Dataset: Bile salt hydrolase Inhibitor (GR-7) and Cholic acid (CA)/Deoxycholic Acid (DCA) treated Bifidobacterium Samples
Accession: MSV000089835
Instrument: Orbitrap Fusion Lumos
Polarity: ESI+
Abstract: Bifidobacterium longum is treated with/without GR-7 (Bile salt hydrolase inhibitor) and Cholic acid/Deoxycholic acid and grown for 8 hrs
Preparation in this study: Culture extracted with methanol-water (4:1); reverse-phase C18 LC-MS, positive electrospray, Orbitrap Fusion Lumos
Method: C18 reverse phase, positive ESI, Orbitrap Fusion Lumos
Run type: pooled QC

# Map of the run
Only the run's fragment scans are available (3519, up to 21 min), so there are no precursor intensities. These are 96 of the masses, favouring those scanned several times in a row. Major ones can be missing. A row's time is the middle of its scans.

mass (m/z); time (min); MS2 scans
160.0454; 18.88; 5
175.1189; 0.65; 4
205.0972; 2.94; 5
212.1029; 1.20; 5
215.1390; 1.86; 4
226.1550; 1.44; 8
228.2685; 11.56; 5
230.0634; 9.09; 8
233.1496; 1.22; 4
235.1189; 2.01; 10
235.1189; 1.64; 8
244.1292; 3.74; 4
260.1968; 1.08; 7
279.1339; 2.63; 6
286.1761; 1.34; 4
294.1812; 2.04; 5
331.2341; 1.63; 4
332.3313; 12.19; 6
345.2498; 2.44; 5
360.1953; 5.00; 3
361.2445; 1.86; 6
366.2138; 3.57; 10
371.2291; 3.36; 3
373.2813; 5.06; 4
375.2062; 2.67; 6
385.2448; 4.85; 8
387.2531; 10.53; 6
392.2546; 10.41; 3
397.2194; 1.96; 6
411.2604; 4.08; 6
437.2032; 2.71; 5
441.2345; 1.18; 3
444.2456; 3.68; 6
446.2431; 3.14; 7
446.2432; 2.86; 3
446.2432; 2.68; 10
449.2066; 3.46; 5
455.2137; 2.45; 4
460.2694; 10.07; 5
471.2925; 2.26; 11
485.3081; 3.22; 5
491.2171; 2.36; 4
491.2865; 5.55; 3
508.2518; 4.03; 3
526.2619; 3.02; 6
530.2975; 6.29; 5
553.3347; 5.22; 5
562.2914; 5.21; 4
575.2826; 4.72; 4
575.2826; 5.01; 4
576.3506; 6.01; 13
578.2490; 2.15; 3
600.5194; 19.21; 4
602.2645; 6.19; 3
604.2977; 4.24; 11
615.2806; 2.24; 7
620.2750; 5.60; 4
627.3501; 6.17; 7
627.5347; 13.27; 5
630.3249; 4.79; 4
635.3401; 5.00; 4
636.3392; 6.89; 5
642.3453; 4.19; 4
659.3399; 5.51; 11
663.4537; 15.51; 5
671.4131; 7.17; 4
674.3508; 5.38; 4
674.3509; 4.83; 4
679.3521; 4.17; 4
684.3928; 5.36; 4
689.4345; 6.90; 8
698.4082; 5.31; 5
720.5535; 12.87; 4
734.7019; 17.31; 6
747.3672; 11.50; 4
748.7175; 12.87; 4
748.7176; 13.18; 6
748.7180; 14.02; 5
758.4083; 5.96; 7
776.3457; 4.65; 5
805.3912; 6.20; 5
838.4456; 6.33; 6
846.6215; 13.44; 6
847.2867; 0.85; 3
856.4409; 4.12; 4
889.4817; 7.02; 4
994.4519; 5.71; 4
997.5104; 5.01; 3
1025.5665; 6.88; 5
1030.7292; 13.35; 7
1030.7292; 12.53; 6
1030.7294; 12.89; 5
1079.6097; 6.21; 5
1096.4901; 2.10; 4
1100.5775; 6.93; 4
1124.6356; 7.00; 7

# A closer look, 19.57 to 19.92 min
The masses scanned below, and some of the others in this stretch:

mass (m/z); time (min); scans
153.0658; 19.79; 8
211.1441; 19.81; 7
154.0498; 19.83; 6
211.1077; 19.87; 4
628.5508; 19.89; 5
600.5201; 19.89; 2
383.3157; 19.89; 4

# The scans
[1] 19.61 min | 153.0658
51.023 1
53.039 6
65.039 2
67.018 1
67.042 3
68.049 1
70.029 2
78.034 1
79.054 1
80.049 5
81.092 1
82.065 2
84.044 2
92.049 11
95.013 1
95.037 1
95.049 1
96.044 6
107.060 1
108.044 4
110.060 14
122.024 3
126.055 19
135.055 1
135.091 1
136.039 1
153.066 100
N1-Methyl-2-pyridone-5-carboxamide, Cn1cc(C(N)=O)ccc1=O or a close isomer (C7H8N2O2, [M+H]+). Confidence 0.97. Likely class: Pyridines and derivatives.
Ranked candidates for C7H8N2O2 [M+H]+: N1-Methyl-2-pyridone-5-carboxamide, Cn1cc(C(N)=O)ccc1=O 0.48 | something else 0.52
Peak assignments: 153.066: C7H9N2O2+ precursor | 136.039: C7H6NO2+ (loss of NH3) | 135.055: C7H7N2O+ (loss of H2O) | 126.055: C6H8NO2+ (loss of HCN) | 122.024: C6H4NO2+ (loss of CH5N) | 110.060: C6H8NO+ (loss of HNCO) | 108.044: C6H6NO+ (loss of CH3NO) | 96.044: C5H6NO+ (loss of C2H3NO) | 95.049: C6H7O+ (loss of CH2N2O) | 95.013: C5H3O2+ (loss of C2H6N2) | 92.049: C6H6N+ (loss of CH3NO2) | 84.044: C4H6NO+ (loss of C3H3NO) | 82.065: C5H8N+ (loss of C2HNO2) | 80.049: C5H6N+ (loss of C2H3NO2) | 78.034: C5H4N+ (loss of C2H5NO2) | 70.029: C3H4NO+ (loss of C4H5NO) | 67.018: C4H3O+ (loss of C3H6N2O) | 65.039: C5H5+ (loss of C2H4N2O2) | 53.039: C4H5+ (loss of C3H4N2O2)

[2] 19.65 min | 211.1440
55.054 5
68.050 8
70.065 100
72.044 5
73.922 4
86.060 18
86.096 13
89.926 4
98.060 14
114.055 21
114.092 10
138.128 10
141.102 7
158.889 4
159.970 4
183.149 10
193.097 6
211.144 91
[M+H]+ of C11H18N2O2. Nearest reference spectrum Cyclo(proline-leucine), CC(C)CC1NC(=O)C2CCCN2C1=O; the fit is partial, so an isomer is as likely. Belongs to Carboxylic acids and derivatives.
Peak assignments: 211.144: C11H19N2O2+ precursor | 183.149: C10H19N2O+ (loss of CO) | 138.128: C9H16N+ (loss of C2H3NO2) | 114.092: C6H12NO+ (loss of C5H7NO) | 98.060: C5H8NO+ (loss of C6H11NO) | 86.096: C5H12N+ (loss of C6H7NO2) | 72.044: C3H6NO+ (loss of C8H13NO) | 70.065: C4H8N+ (loss of C7H11NO2)

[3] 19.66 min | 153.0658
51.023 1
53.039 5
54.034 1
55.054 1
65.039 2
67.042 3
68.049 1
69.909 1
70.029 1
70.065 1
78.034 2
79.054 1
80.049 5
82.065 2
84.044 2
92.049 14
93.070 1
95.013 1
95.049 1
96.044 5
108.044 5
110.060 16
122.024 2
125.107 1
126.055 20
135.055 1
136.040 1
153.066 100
N1-Methyl-2-pyridone-5-carboxamide, Cn1cc(C(N)=O)ccc1=O or a close isomer (C7H8N2O2, [M+H]+). Confidence 0.97. Likely class: Pyridines and derivatives.
Ranked candidates for C7H8N2O2 [M+H]+: N1-Methyl-2-pyridone-5-carboxamide, Cn1cc(C(N)=O)ccc1=O 0.48 | something else 0.52
Peak assignments: 153.066: C7H9N2O2+ precursor | 136.040: C7H6NO2+ (loss of NH3) | 135.055: C7H7N2O+ (loss of H2O) | 126.055: C6H8NO2+ (loss of HCN) | 122.024: C6H4NO2+ (loss of CH5N) | 110.060: C6H8NO+ (loss of HNCO) | 108.044: C6H6NO+ (loss of CH3NO) | 96.044: C5H6NO+ (loss of C2H3NO) | 95.013: C5H3O2+ (loss of C2H6N2) | 92.049: C6H6N+ (loss of CH3NO2) | 84.044: C4H6NO+ (loss of C3H3NO) | 82.065: C5H8N+ (loss of C2HNO2) | 80.049: C5H6N+ (loss of C2H3NO2) | 78.034: C5H4N+ (loss of C2H5NO2) | 70.029: C3H4NO+ (loss of C4H5NO) | 65.039: C5H5+ (loss of C2H4N2O2) | 55.054: C4H7+ (loss of C3H2N2O2) | 53.039: C4H5+ (loss of C3H4N2O2)

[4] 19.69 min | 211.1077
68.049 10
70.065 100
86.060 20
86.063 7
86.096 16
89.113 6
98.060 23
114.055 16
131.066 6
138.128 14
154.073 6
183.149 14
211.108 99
C10H15N2O3+; most likely C10H14N2O3 as [M+H]+. No structure assigned. Confidence 0.96. Likely class: Carboxylic acids and derivatives.
Ranked candidates for C10H14N2O3 [M+H]+: Cyclic-Pro-hyp, O=C1C2CC(O)CN2C(=O)C2CCCN12 0.29 | something else 0.71
Peak assignments: 211.108: C10H15N2O3+ precursor | 114.055: C5H8NO2+ (loss of C5H7NO) | 98.060: C5H8NO+ (loss of C5H7NO2) | 86.096: C5H12N+ (loss of C5H3NO3) | 86.060: C4H8NO+ (loss of C6H7NO2) | 70.065: C4H8N+ (loss of C6H7NO3) | 68.049: C4H6N+ (loss of C6H9NO3)

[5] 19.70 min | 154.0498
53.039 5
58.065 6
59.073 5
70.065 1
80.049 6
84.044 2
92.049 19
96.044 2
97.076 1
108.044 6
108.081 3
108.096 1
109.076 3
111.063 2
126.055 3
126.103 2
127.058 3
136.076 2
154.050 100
C7H8NO3+; most likely C7H7NO3 as [M+H]+. No structure assigned. Confidence 0.95.
Peak assignments: 154.050: C7H8NO3+ precursor | 126.055: C6H8NO2+ (loss of CO) | 108.044: C6H6NO+ (loss of CH2O2) | 96.044: C5H6NO+ (loss of C2H2O2) | 92.049: C6H6N+ (loss of CH2O3) | 84.044: C4H6NO+ (loss of C3H2O2) | 80.049: C5H6N+ (loss of C2H2O3) | 70.065: C4H8N+ (loss of C3O3) | 53.039: C4H5+ (loss of C3H3NO3)

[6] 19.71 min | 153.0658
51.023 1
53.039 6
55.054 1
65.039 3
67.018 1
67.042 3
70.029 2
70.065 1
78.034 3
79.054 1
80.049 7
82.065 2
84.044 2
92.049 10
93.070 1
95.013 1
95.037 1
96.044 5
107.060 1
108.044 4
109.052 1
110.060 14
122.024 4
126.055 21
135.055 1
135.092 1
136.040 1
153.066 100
N1-Methyl-2-pyridone-5-carboxamide, Cn1cc(C(N)=O)ccc1=O or a close isomer (C7H8N2O2, [M+H]+). Confidence 0.97. Likely class: Pyridines and derivatives.
Ranked candidates for C7H8N2O2 [M+H]+: N1-Methyl-2-pyridone-5-carboxamide, Cn1cc(C(N)=O)ccc1=O 0.48 | something else 0.52
Peak assignments: 153.066: C7H9N2O2+ precursor | 136.040: C7H6NO2+ (loss of NH3) | 135.055: C7H7N2O+ (loss of H2O) | 126.055: C6H8NO2+ (loss of HCN) | 122.024: C6H4NO2+ (loss of CH5N) | 110.060: C6H8NO+ (loss of HNCO) | 108.044: C6H6NO+ (loss of CH3NO) | 96.044: C5H6NO+ (loss of C2H3NO) | 95.013: C5H3O2+ (loss of C2H6N2) | 92.049: C6H6N+ (loss of CH3NO2) | 84.044: C4H6NO+ (loss of C3H3NO) | 82.065: C5H8N+ (loss of C2HNO2) | 80.049: C5H6N+ (loss of C2H3NO2) | 79.054: C6H7+ (loss of CH2N2O2) | 78.034: C5H4N+ (loss of C2H5NO2) | 70.029: C3H4NO+ (loss of C4H5NO) | 65.039: C5H5+ (loss of C2H4N2O2) | 53.039: C4H5+ (loss of C3H4N2O2)

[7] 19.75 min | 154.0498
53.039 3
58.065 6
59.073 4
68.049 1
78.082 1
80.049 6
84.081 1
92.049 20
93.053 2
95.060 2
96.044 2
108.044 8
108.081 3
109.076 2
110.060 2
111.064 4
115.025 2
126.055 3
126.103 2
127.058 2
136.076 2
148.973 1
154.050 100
C7H8NO3+; most likely C7H7NO3 as [M+H]+. No structure assigned. Confidence 0.95.
Peak assignments: 154.050: C7H8NO3+ precursor | 126.055: C6H8NO2+ (loss of CO) | 110.060: C6H8NO+ (loss of CO2) | 108.044: C6H6NO+ (loss of CH2O2) | 96.044: C5H6NO+ (loss of C2H2O2) | 92.049: C6H6N+ (loss of CH2O3) | 80.049: C5H6N+ (loss of C2H2O3) | 68.049: C4H6N+ (loss of C3H2O3) | 53.039: C4H5+ (loss of C3H3NO3)

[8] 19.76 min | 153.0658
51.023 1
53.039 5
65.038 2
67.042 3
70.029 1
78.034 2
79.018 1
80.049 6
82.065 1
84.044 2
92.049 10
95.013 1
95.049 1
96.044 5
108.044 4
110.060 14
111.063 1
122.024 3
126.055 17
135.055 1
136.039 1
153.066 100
N1-Methyl-2-pyridone-5-carboxamide, Cn1cc(C(N)=O)ccc1=O or a close isomer (C7H8N2O2, [M+H]+). Confidence 0.97. Likely class: Pyridines and derivatives.
Ranked candidates for C7H8N2O2 [M+H]+: N1-Methyl-2-pyridone-5-carboxamide, Cn1cc(C(N)=O)ccc1=O 0.48 | something else 0.52
Peak assignments: 153.066: C7H9N2O2+ precursor | 136.039: C7H6NO2+ (loss of NH3) | 135.055: C7H7N2O+ (loss of H2O) | 126.055: C6H8NO2+ (loss of HCN) | 122.024: C6H4NO2+ (loss of CH5N) | 110.060: C6H8NO+ (loss of HNCO) | 108.044: C6H6NO+ (loss of CH3NO) | 96.044: C5H6NO+ (loss of C2H3NO) | 95.013: C5H3O2+ (loss of C2H6N2) | 92.049: C6H6N+ (loss of CH3NO2) | 84.044: C4H6NO+ (loss of C3H3NO) | 82.065: C5H8N+ (loss of C2HNO2) | 80.049: C5H6N+ (loss of C2H3NO2) | 78.034: C5H4N+ (loss of C2H5NO2) | 70.029: C3H4NO+ (loss of C4H5NO) | 65.038: C5H5+ (loss of C2H4N2O2) | 53.039: C4H5+ (loss of C3H4N2O2) | 51.023: C4H3+ (loss of C3H6N2O2)

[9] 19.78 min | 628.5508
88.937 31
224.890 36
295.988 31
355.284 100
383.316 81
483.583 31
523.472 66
C37H74NO6+; most likely C37H70O6 as [M+NH4]+. No structure assigned. Confidence 0.94. Likely class: Glycerolipids.
Peak assignments: 523.472: C33H63O4+ (loss of C4H11NO2) | 383.316: C23H43O4+ | 355.284: C21H39O4+

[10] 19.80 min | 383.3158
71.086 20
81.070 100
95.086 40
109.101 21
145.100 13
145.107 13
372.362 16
Composition C23H43O4+; not identified further. Possibly formed in the source. Confidence 0.99.
Peak assignments: 145.100: C11H13+ | 109.101: C8H13+ | 95.086: C7H11+ | 81.070: C6H9+ | 71.086: C5H11+

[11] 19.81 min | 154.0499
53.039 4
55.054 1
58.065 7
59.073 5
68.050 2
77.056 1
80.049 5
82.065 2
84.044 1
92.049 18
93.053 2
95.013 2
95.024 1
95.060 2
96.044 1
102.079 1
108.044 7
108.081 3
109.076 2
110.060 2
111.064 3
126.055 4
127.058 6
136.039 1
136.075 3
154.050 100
C7H8NO3+; most likely C7H7NO3 as [M+H]+. No structure assigned. Confidence 0.95.
Peak assignments: 154.050: C7H8NO3+ precursor | 136.039: C7H6NO2+ (loss of H2O) | 126.055: C6H8NO2+ (loss of CO) | 110.060: C6H8NO+ (loss of CO2) | 108.044: C6H6NO+ (loss of CH2O2) | 96.044: C5H6NO+ (loss of C2H2O2) | 95.013: C5H3O2+ (loss of C2H5NO) | 92.049: C6H6N+ (loss of CH2O3) | 84.044: C4H6NO+ (loss of C3H2O2) | 82.065: C5H8N+ (loss of C2O3) | 80.049: C5H6N+ (loss of C2H2O3) | 68.050: C4H6N+ (loss of C3H2O3) | 55.054: C4H7+ (loss of C3HNO3) | 53.039: C4H5+ (loss of C3H3NO3)

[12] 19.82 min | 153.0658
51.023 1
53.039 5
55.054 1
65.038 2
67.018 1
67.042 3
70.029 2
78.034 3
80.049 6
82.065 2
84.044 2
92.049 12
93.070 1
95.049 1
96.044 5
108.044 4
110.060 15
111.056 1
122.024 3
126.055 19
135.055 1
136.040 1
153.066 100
N1-Methyl-2-pyridone-5-carboxamide, Cn1cc(C(N)=O)ccc1=O or a close isomer (C7H8N2O2, [M+H]+). Confidence 0.97. Likely class: Pyridines and derivatives.
Ranked candidates for C7H8N2O2 [M+H]+: N1-Methyl-2-pyridone-5-carboxamide, Cn1cc(C(N)=O)ccc1=O 0.48 | something else 0.52
Peak assignments: 153.066: C7H9N2O2+ precursor | 136.040: C7H6NO2+ (loss of NH3) | 135.055: C7H7N2O+ (loss of H2O) | 126.055: C6H8NO2+ (loss of HCN) | 122.024: C6H4NO2+ (loss of CH5N) | 110.060: C6H8NO+ (loss of HNCO) | 108.044: C6H6NO+ (loss of CH3NO) | 96.044: C5H6NO+ (loss of C2H3NO) | 92.049: C6H6N+ (loss of CH3NO2) | 84.044: C4H6NO+ (loss of C3H3NO) | 82.065: C5H8N+ (loss of C2HNO2) | 80.049: C5H6N+ (loss of C2H3NO2) | 78.034: C5H4N+ (loss of C2H5NO2) | 70.029: C3H4NO+ (loss of C4H5NO) | 65.038: C5H5+ (loss of C2H4N2O2) | 55.054: C4H7+ (loss of C3H2N2O2) | 53.039: C4H5+ (loss of C3H4N2O2) | 51.023: C4H3+ (loss of C3H6N2O2)

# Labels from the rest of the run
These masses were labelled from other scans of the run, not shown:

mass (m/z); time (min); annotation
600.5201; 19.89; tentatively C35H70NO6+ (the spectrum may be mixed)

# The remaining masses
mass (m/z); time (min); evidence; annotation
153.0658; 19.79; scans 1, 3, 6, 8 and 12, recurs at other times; N1-Methyl-2-pyridone-5-carboxamide or an isomer, C7H8N2O2 [M+H]+ (perhaps background, or a peak's tail)
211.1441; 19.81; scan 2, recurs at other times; tentatively Cyclo(proline-leucine) or an isomer, C11H18N2O2 [M+H]+ (perhaps background, or a peak's tail)
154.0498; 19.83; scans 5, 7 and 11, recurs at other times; probably C7H7NO3 [M+H]+ (perhaps background, or a peak's tail)
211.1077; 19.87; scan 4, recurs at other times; probably C10H14N2O3 [M+H]+ (perhaps background, or a peak's tail)
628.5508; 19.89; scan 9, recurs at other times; probably C37H70O6 [M+NH4]+ (perhaps background, or a peak's tail)
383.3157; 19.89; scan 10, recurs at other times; C23H43O4+ (perhaps background, or a peak's tail)